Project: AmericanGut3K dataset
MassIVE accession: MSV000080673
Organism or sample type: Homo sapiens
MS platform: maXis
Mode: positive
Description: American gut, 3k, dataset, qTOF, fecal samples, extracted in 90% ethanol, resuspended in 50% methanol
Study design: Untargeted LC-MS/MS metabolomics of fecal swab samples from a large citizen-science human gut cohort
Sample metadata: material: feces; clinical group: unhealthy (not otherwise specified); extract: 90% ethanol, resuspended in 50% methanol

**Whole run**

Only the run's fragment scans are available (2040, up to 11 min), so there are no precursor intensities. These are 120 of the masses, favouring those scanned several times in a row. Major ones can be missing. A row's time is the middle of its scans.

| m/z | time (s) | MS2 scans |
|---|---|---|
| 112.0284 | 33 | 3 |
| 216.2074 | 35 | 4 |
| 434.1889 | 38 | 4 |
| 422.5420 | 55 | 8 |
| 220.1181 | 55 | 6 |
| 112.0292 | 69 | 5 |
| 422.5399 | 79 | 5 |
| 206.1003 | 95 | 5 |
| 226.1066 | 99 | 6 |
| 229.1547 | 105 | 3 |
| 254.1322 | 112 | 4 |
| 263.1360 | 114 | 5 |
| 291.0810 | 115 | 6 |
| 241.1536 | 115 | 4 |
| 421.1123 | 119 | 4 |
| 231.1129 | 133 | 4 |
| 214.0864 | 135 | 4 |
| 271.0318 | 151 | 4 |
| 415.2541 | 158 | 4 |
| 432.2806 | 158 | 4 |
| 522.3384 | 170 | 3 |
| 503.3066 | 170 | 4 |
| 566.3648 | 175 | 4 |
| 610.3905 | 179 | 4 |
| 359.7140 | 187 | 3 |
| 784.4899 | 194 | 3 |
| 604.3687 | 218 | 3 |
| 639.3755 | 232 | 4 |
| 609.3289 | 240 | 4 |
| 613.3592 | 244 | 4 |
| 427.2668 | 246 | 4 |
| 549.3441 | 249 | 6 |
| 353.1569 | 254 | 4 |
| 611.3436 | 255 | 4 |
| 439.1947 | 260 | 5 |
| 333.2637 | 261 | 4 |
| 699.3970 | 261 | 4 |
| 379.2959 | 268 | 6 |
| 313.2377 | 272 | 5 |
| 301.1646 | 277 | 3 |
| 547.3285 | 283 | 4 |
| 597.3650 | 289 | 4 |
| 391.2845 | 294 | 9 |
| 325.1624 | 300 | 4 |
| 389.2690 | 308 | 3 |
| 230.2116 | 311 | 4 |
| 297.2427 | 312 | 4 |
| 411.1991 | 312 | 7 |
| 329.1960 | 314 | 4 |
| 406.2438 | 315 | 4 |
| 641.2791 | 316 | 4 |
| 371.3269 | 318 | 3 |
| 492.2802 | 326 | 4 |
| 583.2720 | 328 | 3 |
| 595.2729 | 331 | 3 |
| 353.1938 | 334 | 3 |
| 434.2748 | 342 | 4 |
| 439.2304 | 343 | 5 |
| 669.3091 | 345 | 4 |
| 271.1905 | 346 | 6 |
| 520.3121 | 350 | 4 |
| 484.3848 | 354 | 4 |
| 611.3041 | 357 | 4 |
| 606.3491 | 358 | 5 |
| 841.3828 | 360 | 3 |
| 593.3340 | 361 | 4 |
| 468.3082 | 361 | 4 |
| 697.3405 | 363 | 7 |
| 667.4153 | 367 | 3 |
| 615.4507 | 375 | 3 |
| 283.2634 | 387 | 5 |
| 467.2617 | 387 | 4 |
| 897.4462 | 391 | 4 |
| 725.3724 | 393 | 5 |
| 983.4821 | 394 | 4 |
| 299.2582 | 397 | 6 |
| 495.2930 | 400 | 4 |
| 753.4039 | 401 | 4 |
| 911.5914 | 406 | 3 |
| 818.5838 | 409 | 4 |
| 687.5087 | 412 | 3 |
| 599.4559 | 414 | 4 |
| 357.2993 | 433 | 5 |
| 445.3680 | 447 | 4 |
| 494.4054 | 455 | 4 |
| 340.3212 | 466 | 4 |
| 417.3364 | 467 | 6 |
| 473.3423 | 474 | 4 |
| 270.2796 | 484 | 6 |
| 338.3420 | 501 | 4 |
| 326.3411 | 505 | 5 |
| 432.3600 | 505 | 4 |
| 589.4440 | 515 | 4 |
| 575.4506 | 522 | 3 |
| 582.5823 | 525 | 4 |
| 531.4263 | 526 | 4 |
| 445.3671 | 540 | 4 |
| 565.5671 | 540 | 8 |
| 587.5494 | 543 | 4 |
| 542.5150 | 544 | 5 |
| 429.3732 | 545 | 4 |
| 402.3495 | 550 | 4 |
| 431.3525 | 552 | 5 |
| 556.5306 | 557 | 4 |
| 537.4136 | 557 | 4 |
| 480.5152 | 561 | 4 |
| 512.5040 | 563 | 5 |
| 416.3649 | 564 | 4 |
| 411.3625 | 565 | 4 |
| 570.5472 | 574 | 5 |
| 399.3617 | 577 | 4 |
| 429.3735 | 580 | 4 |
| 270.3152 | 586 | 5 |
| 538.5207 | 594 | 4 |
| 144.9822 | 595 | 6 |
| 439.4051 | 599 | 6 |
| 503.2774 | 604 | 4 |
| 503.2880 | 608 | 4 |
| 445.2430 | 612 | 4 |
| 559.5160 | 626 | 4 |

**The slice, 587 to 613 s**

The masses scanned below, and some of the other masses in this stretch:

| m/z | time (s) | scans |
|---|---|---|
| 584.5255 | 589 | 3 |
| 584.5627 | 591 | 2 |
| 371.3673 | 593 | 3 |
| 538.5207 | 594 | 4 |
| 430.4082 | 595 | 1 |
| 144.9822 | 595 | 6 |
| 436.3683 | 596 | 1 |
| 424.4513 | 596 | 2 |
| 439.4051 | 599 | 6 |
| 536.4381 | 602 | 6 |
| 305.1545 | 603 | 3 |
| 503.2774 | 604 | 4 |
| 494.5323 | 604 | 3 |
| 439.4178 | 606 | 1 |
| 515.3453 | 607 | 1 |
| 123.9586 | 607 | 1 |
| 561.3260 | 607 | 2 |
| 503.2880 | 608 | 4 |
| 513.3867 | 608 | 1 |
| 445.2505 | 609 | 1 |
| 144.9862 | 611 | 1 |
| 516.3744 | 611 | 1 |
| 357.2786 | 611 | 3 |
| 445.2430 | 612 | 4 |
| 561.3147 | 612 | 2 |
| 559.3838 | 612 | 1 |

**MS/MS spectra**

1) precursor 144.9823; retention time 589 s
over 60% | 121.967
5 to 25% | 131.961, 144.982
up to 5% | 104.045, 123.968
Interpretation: Reads as inorganic or metal-containing ion.

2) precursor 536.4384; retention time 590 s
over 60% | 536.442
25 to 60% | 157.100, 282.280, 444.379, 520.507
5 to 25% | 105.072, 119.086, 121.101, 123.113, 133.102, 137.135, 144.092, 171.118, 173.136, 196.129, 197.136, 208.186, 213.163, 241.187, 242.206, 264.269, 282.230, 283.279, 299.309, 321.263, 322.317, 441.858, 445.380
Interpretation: Small ions: 119.086 C9H11+.

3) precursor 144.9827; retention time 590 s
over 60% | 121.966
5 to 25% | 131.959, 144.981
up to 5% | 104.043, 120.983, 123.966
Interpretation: Reads as inorganic or metal-containing ion.

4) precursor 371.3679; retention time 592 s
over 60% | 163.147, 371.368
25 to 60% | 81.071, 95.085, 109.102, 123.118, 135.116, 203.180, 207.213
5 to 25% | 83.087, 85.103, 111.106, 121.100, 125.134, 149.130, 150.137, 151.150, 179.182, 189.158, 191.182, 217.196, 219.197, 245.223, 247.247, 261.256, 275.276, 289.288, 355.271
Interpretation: Ion formula probably C27H47+.

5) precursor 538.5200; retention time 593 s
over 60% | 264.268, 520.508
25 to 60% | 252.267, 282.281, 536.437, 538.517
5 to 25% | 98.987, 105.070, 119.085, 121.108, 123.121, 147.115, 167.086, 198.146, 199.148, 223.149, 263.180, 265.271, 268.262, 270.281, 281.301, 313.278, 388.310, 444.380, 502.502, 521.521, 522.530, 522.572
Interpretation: [M+H]+ of Cer 18:1;O2/16:0, C34H67NO3 (rule-based lipid annotation). Double-bond positions are not determined.
Annotated peaks: m/z 105.070 C8H9+; m/z 199.148 C15H19+; m/z 264.268 C18H34N+; m/z 520.508 C34H66NO2+ (H2O lost); m/z 538.517 C34H68NO3+ (precursor)

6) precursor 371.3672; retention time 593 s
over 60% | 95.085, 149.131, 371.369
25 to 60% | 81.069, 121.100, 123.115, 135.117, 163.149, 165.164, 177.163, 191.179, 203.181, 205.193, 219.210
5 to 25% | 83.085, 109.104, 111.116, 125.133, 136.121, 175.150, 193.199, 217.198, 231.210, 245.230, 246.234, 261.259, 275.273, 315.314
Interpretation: The ion is C27H47+. This scan alone may not settle the call.

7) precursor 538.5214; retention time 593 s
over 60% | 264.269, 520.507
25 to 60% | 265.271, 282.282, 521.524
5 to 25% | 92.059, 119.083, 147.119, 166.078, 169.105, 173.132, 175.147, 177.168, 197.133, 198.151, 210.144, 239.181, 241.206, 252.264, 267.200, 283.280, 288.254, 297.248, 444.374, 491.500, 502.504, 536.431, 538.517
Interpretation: The ion is C34H68NO3+. This scan alone may not settle the call.

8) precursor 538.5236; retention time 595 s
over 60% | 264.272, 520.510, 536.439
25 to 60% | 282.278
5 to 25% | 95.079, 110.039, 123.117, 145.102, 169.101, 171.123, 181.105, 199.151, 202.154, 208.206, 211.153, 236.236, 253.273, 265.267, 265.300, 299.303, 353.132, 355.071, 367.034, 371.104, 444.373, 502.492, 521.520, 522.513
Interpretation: Small ions: 169.101 C13H13+, 123.117 C9H15+.

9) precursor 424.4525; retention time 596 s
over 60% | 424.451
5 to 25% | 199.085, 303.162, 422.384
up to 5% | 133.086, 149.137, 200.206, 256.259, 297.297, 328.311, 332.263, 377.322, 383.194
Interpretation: Ion formula probably C28H58NO+. This scan alone may not settle the call.

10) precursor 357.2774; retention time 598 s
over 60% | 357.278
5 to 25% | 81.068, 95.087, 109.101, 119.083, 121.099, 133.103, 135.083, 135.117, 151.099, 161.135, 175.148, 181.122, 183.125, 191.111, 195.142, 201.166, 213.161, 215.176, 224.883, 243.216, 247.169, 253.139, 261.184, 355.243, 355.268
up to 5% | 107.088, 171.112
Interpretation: The ion is C24H37O2+. This scan alone may not settle the call.

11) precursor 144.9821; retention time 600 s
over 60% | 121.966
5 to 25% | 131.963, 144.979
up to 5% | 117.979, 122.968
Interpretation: Reads as inorganic or metal-containing ion.

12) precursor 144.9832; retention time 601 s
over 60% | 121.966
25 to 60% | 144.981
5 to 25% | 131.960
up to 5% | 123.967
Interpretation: The ion is C5H2N2NaS+. This scan alone may not settle the call. Much of the strong signal is not assigned to this ion.

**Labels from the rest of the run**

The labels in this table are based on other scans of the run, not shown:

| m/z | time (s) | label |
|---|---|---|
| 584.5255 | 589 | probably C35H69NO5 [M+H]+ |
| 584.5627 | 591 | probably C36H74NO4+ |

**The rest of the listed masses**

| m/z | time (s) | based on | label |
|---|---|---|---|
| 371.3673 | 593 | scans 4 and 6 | tentatively C27H47+ |
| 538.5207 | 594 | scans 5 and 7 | Cer 18:1;O2/16:0, C34H67NO3 [M+H]+ |
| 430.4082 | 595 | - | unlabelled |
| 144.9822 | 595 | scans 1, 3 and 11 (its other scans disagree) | probably an inorganic or metal-containing ion |
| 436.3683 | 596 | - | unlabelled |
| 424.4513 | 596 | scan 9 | tentatively C28H58NO+ |
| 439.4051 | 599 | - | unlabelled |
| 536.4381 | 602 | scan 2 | unlabelled |
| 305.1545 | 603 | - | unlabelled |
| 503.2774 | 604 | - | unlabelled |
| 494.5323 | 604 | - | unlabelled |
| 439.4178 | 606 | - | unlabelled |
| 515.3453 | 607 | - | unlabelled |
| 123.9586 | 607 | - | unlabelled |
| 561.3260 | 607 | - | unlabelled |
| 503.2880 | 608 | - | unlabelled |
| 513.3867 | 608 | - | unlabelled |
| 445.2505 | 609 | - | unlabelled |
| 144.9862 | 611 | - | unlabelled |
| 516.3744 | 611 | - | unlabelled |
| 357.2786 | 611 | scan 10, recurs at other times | probably C24H37O2+ (perhaps background, or a peak's tail) |
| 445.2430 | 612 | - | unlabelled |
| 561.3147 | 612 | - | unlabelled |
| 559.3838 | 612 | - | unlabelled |